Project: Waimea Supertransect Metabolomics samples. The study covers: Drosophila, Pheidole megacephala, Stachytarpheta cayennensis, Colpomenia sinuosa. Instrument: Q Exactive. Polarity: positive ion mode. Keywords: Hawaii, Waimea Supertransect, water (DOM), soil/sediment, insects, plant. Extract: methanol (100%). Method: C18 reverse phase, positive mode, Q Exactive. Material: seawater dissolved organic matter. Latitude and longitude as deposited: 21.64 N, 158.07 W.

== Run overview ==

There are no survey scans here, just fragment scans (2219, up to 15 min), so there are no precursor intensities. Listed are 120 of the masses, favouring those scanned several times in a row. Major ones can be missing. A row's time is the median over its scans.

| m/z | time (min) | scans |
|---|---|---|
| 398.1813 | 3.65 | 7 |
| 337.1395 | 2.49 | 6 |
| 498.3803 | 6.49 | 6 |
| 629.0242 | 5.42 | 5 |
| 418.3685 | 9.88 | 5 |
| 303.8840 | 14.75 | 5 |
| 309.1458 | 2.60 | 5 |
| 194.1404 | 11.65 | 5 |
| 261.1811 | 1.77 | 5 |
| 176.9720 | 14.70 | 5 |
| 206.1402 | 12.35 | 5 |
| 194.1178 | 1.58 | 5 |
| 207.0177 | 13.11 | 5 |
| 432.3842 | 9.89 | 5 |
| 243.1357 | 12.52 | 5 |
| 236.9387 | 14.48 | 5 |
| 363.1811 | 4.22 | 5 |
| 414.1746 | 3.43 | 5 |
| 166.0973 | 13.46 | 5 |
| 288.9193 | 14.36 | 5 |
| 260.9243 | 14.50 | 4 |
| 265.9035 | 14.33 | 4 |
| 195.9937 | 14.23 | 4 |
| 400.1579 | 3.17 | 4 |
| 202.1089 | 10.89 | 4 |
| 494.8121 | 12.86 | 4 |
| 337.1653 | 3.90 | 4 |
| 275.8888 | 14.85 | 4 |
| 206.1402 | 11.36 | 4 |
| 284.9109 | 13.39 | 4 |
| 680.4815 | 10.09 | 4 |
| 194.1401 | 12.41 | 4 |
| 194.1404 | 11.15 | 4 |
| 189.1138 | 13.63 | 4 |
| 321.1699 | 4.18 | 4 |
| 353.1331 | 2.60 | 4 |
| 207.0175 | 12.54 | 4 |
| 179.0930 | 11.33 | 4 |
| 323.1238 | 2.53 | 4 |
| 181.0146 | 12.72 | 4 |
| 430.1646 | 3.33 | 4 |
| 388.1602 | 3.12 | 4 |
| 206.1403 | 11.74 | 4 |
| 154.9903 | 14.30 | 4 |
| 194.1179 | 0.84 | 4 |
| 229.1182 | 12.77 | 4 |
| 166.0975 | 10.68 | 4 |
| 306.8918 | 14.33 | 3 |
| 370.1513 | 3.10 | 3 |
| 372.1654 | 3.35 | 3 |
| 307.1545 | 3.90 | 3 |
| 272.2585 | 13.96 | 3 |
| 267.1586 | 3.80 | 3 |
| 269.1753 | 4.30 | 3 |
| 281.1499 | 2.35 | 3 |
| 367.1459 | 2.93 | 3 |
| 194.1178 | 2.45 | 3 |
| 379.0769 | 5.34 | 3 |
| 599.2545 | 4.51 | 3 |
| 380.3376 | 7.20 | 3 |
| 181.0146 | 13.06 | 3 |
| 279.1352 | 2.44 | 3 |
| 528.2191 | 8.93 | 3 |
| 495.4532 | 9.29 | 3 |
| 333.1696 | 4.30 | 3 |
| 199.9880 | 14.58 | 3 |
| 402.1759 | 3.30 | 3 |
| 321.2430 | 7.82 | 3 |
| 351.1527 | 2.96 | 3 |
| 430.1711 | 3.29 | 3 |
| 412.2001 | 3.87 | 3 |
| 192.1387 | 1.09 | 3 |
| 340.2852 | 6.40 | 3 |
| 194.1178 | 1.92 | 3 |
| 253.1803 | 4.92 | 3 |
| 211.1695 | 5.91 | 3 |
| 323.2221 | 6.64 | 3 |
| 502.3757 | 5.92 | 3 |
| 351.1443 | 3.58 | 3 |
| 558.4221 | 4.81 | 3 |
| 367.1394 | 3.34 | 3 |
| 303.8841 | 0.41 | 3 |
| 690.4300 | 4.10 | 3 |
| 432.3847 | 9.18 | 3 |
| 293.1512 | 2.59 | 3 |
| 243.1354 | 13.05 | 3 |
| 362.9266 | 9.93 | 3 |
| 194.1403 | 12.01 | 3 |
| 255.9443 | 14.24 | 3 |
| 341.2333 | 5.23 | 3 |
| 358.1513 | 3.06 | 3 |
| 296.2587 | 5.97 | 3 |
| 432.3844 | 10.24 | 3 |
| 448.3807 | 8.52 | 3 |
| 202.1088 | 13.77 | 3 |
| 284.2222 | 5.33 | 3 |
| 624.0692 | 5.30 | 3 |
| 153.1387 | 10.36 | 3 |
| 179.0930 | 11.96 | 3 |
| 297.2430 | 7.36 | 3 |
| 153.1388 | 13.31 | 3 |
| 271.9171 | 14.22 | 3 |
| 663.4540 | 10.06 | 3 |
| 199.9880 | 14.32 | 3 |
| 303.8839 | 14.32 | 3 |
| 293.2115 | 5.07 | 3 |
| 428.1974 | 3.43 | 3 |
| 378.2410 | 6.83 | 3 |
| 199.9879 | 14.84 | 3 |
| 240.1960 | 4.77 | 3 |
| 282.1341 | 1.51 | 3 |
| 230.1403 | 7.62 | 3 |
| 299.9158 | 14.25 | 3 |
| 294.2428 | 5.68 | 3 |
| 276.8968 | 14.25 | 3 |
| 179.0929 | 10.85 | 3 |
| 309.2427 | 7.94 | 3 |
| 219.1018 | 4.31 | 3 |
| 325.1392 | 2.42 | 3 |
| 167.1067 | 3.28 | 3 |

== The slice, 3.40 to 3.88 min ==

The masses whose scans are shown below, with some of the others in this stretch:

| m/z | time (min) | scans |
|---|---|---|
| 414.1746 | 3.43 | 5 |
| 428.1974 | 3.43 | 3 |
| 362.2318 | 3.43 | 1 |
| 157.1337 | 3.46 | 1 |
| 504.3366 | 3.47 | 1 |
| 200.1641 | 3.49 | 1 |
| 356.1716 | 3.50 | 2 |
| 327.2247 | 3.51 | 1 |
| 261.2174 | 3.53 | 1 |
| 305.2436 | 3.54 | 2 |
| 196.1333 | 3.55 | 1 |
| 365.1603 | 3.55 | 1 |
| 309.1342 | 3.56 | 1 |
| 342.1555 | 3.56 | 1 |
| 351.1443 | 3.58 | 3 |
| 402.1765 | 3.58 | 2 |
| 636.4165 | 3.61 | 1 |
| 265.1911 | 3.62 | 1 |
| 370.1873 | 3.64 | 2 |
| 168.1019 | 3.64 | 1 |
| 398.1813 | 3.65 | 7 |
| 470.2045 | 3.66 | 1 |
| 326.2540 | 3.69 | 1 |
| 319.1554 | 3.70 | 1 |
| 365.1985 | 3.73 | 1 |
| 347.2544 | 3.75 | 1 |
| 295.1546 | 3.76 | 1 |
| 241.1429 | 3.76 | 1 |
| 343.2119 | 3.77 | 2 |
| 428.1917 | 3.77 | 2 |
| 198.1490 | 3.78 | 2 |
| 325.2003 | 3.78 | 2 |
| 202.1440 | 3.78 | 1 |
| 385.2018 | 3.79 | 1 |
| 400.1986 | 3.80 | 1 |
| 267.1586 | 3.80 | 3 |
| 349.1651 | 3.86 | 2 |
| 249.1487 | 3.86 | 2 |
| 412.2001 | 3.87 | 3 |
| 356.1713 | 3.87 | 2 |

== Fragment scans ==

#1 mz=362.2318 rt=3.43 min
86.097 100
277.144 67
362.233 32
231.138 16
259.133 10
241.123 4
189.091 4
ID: Tentative composition C21H32NO4+. This scan alone may not settle the call. Estimated probability 0.79.
Fragment ions: 86.097 C5H12N+; 189.091 C12H13O2+; 231.138 C15H19O2+; 259.133 C16H19O3+; 277.144 C16H21O4+ (loss of C5H11N); 362.233 C21H32NO4+ precursor

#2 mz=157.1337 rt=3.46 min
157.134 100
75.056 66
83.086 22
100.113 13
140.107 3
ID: Tentatively 1-cyclohexyl-3-methylurea, CNC(=O)NC1CCCCC1 (C8H16N2O, [M+H]+). Estimated probability 0.61.
Ranked candidates for C8H16N2O [M+H]+: 61% 1-cyclohexyl-3-methylurea, CNC(=O)NC1CCCCC1; 39% something else
Fragment ions: 75.056 C2H7N2O+ (loss of C6H10); 83.086 C6H11+ (loss of C2H6N2O); 100.113 C6H14N+ (loss of C2H3NO); 140.107 C8H14NO+ (loss of NH3); 157.134 C8H17N2O+ precursor

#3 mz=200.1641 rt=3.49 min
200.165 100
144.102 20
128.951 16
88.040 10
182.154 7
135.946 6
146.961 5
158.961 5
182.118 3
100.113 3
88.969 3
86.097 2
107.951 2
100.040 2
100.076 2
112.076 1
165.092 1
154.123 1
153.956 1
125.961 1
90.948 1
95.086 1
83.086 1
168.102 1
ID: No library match. No confident formula. Losses from the precursor: H2O to 182.154, C4H8 to 144.102. Small ions: 112.076 C6H10NO+, 100.113 C6H14N+, 100.076 C5H10NO+, 100.040 C4H6NO2+, 88.040 C3H6NO2+, 86.097 C5H12N+.

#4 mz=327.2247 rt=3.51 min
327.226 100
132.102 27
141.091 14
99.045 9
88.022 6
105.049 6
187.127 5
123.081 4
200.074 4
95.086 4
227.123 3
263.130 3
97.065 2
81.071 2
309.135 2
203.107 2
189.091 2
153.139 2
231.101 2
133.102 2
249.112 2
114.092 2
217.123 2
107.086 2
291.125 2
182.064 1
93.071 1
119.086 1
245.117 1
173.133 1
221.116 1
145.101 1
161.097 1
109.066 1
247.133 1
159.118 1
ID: Likely formula C15H32N2O4 ([M+Na]+, ion C15H32N2NaO4+). This ion alone may not settle the call. Estimated probability 0.83.
Fragment ions: 81.071 C6H9+; 93.071 C7H9+; 95.086 C7H11+; 97.065 C6H9O+; 99.045 C5H7O2+; 107.086 C8H11+; 109.066 C7H9O+; 114.092 C6H12NO+; 119.086 C9H11+; 123.081 C8H11O+; 132.102 C6H14NO2+; 133.102 C10H13+; 141.091 C8H13O2+; 145.101 C11H13+; 153.139 C9H17N2+; 159.118 C12H15+; 161.097 C11H13O+; 173.133 C13H17+; 327.226 C15H32N2NaO4+ precursor

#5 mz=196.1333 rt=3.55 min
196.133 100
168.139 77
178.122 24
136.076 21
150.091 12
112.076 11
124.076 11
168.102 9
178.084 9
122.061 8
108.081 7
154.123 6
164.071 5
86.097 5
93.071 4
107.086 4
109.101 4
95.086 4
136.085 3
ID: Ion formula C11H18NO2+; adduct and structure open. This scan alone may not settle the call. Estimated probability 0.98.
Fragment ions: 86.097 C5H12N+; 93.071 C7H9+; 95.086 C7H11+; 107.086 C8H11+ (loss of C3H7NO2); 108.081 C7H10N+ (loss of C4H8O2); 109.101 C8H13+ (loss of C3H5NO2); 112.076 C6H10NO+ (loss of C5H8O); 122.061 C7H8NO+ (loss of C4H10O); 124.076 C7H10NO+ (loss of C4H8O); 136.076 C8H10NO+ (loss of C3H8O); 154.123 C9H16NO+ (loss of C2H2O); 168.102 C9H14NO2+ (loss of C2H4); 168.139 C10H18NO+ (loss of CO); 196.133 C11H18NO2+ precursor

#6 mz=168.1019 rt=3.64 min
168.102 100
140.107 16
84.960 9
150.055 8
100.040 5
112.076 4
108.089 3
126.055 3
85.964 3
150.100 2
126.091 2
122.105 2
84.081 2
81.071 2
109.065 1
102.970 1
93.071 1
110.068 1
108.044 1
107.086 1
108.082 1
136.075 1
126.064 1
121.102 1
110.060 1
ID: Ion formula C9H14NO2+; adduct and structure open. This ion alone may not settle the call. Estimated probability 0.90.
Fragment ions: 81.071 C6H9+ (loss of C3H5NO2); 84.081 C5H10N+ (loss of C4H4O2); 93.071 C7H9+ (loss of C2H5NO2); 100.040 C4H6NO2+ (loss of C5H8); 107.086 C8H11+ (loss of CH3NO2); 108.044 C6H6NO+ (loss of C3H8O); 108.082 C7H10N+ (loss of C2H4O2); 109.065 C7H9O+ (loss of C2H5NO); 110.060 C6H8NO+ (loss of C3H6O); 112.076 C6H10NO+ (loss of C3H4O); 126.055 C6H8NO2+ (loss of C3H6); 126.091 C7H12NO+ (loss of C2H2O); 140.107 C8H14NO+ (loss of CO); 168.102 C9H14NO2+ precursor

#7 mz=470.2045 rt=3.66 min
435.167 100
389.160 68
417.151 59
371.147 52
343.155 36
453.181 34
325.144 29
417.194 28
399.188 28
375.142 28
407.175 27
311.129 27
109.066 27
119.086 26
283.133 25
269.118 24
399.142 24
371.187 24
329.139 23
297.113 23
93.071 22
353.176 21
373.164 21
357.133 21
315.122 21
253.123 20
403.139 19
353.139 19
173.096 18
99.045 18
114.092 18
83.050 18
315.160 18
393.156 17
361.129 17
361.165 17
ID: Likely formula C22H28O10 ([M+NH4]+, ion C22H32NO10+). Estimated probability 0.93.
Fragment ions: 83.050 C5H7O+; 93.071 C7H9+; 99.045 C5H7O2+; 109.066 C7H9O+; 119.086 C9H11+; 173.096 C12H13O+; 253.123 C17H17O2+; 311.129 C19H19O4+; 315.160 C19H23O4+; 325.144 C20H21O4+; 329.139 C19H21O5+; 343.155 C20H23O5+; 353.139 C21H21O5+; 357.133 C20H21O6+; 361.129 C19H21O7+; 361.165 C20H25O6+; 393.156 C20H25O8+ (loss of C2H7NO2); 403.139 C21H23O8+; 435.167 C22H27O9+ (loss of H2O + NH3)

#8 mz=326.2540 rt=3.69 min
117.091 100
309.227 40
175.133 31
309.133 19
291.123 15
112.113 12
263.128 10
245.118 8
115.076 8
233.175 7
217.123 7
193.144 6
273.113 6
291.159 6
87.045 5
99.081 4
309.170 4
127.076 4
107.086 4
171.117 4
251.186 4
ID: Likely formula C15H32O6 ([M+NH4]+, ion C15H36NO6+). Estimated probability 0.98. Likely class: Organooxygen compounds.
Fragment ions: 87.045 C4H7O2+; 99.081 C6H11O+; 107.086 C8H11+; 115.076 C6H11O2+; 117.091 C6H13O2+; 127.076 C7H11O2+; 171.117 C13H15+; 175.133 C9H19O3+; 193.144 C9H21O4+; 233.175 C12H25O4+; 251.186 C12H27O5+ (loss of C3H9NO); 309.227 C15H33O6+ (loss of NH3)

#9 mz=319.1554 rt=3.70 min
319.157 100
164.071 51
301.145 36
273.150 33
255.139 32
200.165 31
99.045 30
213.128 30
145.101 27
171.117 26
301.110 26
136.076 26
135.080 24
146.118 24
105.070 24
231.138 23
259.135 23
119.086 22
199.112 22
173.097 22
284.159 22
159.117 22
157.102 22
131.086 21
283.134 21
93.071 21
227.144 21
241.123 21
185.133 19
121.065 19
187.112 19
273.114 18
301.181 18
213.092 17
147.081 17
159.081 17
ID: Likely formula C18H22O5 ([M+H]+, ion C18H23O5+). Estimated probability 0.85.
Fragment ions: 93.071 C7H9+; 99.045 C5H7O2+; 105.070 C8H9+; 119.086 C9H11+; 121.065 C8H9O+; 131.086 C10H11+; 135.080 C9H11O+; 145.101 C11H13+; 147.081 C10H11O+; 157.102 C12H13+; 159.081 C11H11O+; 159.117 C12H15+; 171.117 C13H15+; 173.097 C12H13O+; 185.133 C14H17+; 187.112 C13H15O+; 199.112 C14H15O+; 213.092 C14H13O2+; 213.128 C15H17O+; 227.144 C16H19O+ (loss of C2H4O4); 231.138 C15H19O2+ (loss of C3H4O3); 241.123 C16H17O2+ (loss of C2H6O3); 255.139 C17H19O2+ (loss of CH2O2 + H2O); 259.135 C16H19O3+ (loss of C2H4O2); 273.114 C16H17O4+ (loss of C2H6O); 273.150 C17H21O3+ (loss of CH2O2); 283.134 C18H19O3+ (loss of 2 H2O); 301.145 C18H21O4+ (loss of H2O); 319.157 C18H23O5+ precursor

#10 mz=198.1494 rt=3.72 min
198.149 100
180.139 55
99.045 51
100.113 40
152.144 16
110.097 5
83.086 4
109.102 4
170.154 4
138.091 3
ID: Tentative composition C11H20NO2+. This scan alone may not settle the call. Estimated probability 0.89.
Fragment ions: 83.086 C6H11+; 99.045 C5H7O2+ (loss of C6H13N); 100.113 C6H14N+ (loss of C5H6O2); 109.102 C8H13+ (loss of C3H7NO2); 110.097 C7H12N+ (loss of C4H8O2); 138.091 C8H12NO+ (loss of C3H8O); 152.144 C10H18N+ (loss of CH2O2); 170.154 C10H20NO+ (loss of CO); 180.139 C11H18NO+ (loss of H2O); 198.149 C11H20NO2+ precursor

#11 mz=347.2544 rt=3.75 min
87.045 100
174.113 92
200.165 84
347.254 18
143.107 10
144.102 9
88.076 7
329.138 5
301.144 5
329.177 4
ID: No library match. Candidate ion formulas, none certain: C17H35N2O5+ 0.52. If right, neutral C17H34N2O5, [M+H]+. If C17H35N2O5+: fragments: 200.165 C11H22NO2+, 174.113 C8H16NO3+, 144.102 C7H14NO2+, 143.107 C8H15O2+, 88.076 C4H10NO+, 87.045 C4H7O2+.

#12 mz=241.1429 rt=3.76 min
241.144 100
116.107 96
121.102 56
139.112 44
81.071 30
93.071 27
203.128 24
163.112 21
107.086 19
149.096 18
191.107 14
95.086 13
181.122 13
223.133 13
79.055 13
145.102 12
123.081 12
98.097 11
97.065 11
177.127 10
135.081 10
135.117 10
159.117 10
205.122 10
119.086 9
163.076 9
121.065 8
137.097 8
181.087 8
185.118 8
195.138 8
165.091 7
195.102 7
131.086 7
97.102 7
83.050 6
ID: Tentative composition C13H21O4+. Estimated probability 0.50.
Ranked candidates for C13H20O4 [M+H]+: 7% C#CCOC(=O)CCCCCCCCC(=O)O (in silico); 3% bis(prop-2-enyl) heptanedioate, C=CCOC(=O)CCCCCC(=O)OCC=C; 90% something else
Fragment ions: 79.055 C6H7+; 81.071 C6H9+; 83.050 C5H7O+; 93.071 C7H9+; 95.086 C7H11+; 97.065 C6H9O+; 97.102 C7H13+; 107.086 C8H11+; 119.086 C9H11+; 121.065 C8H9O+; 121.102 C9H13+; 123.081 C8H11O+; 131.086 C10H11+; 135.081 C9H11O+; 135.117 C10H15+; 137.097 C9H13O+; 139.112 C9H15O+; 145.102 C11H13+; 149.096 C10H13O+ (loss of C3H8O3); 159.117 C12H15+; 163.076 C10H11O2+; 163.112 C11H15O+ (loss of C2H6O3); 165.091 C10H13O2+ (loss of C3H8O2); 177.127 C12H17O+ (loss of CH2O2 + H2O); 181.087 C10H13O3+ (loss of C3H8O); 181.122 C11H17O2+ (loss of C2H4O2); 185.118 C10H17O3+ (loss of C3H4O); 191.107 C12H15O2+; 195.102 C11H15O3+ (loss of C2H6O); 195.138 C12H19O2+ (loss of CH2O2); 203.128 C10H19O4+ (loss of C3H2); 205.122 C13H17O2+ (loss of 2 H2O); 223.133 C13H19O3+ (loss of H2O); 241.144 C13H21O4+ precursor

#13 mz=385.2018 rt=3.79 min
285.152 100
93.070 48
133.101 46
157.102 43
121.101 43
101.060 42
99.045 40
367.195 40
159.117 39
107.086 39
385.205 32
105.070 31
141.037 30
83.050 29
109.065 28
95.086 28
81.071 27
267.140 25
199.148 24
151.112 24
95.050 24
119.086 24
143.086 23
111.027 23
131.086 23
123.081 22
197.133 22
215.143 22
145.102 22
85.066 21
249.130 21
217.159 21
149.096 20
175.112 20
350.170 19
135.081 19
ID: Tentative composition C23H29O5+. Estimated probability 0.58.
Fragment ions: 81.071 C6H9+; 83.050 C5H7O+; 85.066 C5H9O+; 93.070 C7H9+; 95.050 C6H7O+; 95.086 C7H11+; 99.045 C5H7O2+; 101.060 C5H9O2+; 105.070 C8H9+; 107.086 C8H11+; 109.065 C7H9O+; 119.086 C9H11+; 121.101 C9H13+; 123.081 C8H11O+; 131.086 C10H11+; 133.101 C10H13+; 135.081 C9H11O+; 143.086 C11H11+; 145.102 C11H13+; 149.096 C10H13O+; 151.112 C10H15O+; 157.102 C12H13+; 159.117 C12H15+; 175.112 C12H15O+; 197.133 C15H17+; 199.148 C15H19+; 217.159 C15H21O+; 267.140 C18H19O2+; 385.205 C23H29O5+ precursor

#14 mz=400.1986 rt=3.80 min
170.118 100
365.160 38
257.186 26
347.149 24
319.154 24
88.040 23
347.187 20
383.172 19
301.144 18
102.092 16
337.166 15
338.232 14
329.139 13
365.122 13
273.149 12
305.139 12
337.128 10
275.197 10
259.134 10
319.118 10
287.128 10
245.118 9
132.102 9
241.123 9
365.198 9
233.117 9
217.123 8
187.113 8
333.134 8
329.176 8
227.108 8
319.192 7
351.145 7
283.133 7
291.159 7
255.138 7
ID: Ion formula C19H30NO8+; adduct and structure open. Estimated probability 1.00.
Fragment ions: 170.118 C9H16NO2+; 187.113 C13H15O+; 217.123 C14H17O2+; 241.123 C16H17O2+; 259.134 C16H19O3+; 273.149 C17H21O3+; 287.128 C17H19O4+; 291.159 C17H23O4+; 301.144 C18H21O4+; 305.139 C17H21O5+; 319.118 C17H19O6+; 319.154 C18H23O5+; 329.139 C19H21O5+; 333.134 C18H21O6+; 337.166 C18H25O6+ (loss of CH5NO2); 347.149 C19H23O6+ (loss of 2 H2O + NH3); 351.145 C18H23O7+; 365.160 C19H25O7+ (loss of H2O + NH3); 383.172 C19H27O8+ (loss of NH3)

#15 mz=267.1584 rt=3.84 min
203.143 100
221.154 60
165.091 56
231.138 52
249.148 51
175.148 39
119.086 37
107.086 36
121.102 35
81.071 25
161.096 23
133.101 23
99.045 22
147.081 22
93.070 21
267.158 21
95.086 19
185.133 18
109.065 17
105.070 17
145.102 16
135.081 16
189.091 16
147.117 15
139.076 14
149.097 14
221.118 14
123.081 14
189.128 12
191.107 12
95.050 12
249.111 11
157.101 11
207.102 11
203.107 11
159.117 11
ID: Ion formula C15H23O4+; adduct and structure open. Estimated probability 1.00. Likely class: Prenol lipids.
Fragment ions: 81.071 C6H9+; 93.070 C7H9+; 95.050 C6H7O+; 95.086 C7H11+; 99.045 C5H7O2+; 105.070 C8H9+; 107.086 C8H11+; 109.065 C7H9O+; 119.086 C9H11+; 121.102 C9H13+; 123.081 C8H11O+; 133.101 C10H13+; 135.081 C9H11O+; 139.076 C8H11O2+; 145.102 C11H13+; 147.081 C10H11O+; 147.117 C11H15+; 149.097 C10H13O+; 157.101 C12H13+; 159.117 C12H15+; 161.096 C11H13O+; 165.091 C10H13O2+; 175.148 C13H19+ (loss of C2H4O4); 185.133 C14H17+; 189.091 C12H13O2+; 189.128 C13H17O+ (loss of C2H6O3); 191.107 C12H15O2+ (loss of C3H8O2); 203.107 C13H15O2+; 203.143 C14H19O+ (loss of CH2O2 + H2O); 207.102 C12H15O3+ (loss of C3H8O); 221.118 C13H17O3+ (loss of C2H6O); 221.154 C14H21O2+ (loss of CH2O2); 231.138 C15H19O2+ (loss of 2 H2O); 267.158 C15H23O4+ precursor

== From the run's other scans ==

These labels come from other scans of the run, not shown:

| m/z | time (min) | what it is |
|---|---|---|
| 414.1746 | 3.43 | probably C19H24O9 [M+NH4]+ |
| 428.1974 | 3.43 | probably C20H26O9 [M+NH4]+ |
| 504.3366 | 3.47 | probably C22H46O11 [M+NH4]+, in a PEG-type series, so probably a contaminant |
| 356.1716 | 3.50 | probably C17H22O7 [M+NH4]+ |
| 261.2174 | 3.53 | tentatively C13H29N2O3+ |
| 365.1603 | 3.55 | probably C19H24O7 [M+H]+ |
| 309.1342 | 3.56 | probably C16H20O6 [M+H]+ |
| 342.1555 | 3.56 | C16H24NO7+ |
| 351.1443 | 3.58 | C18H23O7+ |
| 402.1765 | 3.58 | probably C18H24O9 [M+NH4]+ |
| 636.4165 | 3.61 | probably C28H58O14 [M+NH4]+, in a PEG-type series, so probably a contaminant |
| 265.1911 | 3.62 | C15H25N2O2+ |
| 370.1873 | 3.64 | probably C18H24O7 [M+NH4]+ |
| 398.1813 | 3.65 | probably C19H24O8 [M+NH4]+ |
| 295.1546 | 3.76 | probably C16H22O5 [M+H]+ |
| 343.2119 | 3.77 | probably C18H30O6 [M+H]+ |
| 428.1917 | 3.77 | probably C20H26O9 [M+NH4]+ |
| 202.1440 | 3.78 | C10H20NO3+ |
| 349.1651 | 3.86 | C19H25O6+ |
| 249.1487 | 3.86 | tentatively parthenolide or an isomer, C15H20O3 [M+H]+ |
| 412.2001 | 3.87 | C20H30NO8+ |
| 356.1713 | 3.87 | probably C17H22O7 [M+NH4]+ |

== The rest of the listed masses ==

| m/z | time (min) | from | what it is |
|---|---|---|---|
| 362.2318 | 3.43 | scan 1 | tentatively C21H32NO4+ |
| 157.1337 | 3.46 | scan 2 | tentatively 1-cyclohexyl-3-methylurea, C8H16N2O [M+H]+, usually a lab contaminant |
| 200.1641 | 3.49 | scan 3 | unknown |
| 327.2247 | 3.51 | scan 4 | probably C15H32N2O4 [M+Na]+ |
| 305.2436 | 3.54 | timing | probably [M+H]+ of the molecule that gives 327.2247 (C15H32N2O4) |
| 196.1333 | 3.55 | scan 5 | probably C11H18NO2+ |
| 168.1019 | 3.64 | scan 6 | probably C9H14NO2+ |
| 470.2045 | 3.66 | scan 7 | probably C22H28O10 [M+NH4]+ |
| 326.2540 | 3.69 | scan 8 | probably C15H32O6 [M+NH4]+ |
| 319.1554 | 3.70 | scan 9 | probably C18H22O5 [M+H]+ |
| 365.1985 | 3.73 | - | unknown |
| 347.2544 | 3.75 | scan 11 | unknown |
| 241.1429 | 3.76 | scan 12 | tentatively C13H21O4+ |
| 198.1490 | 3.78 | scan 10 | tentatively C11H20NO2+ |
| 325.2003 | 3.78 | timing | probably [M+H-H2O]+ of the molecule that gives 343.2119 (C18H30O6) |
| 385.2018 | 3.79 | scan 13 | tentatively C23H29O5+ |
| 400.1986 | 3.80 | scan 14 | C19H30NO8+ |
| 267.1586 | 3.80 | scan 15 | C15H23O4+ |

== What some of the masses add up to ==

- At 3.51 min, 2 masses probably come from one molecule, C15H32N2O4: 327.2247 [M+Na]+ and 305.2436 [M+H]+.
- At 3.77 min, 2 masses probably come from one molecule, C18H30O6: 343.2119 [M+H]+ and 325.2003 [M+H-H2O]+.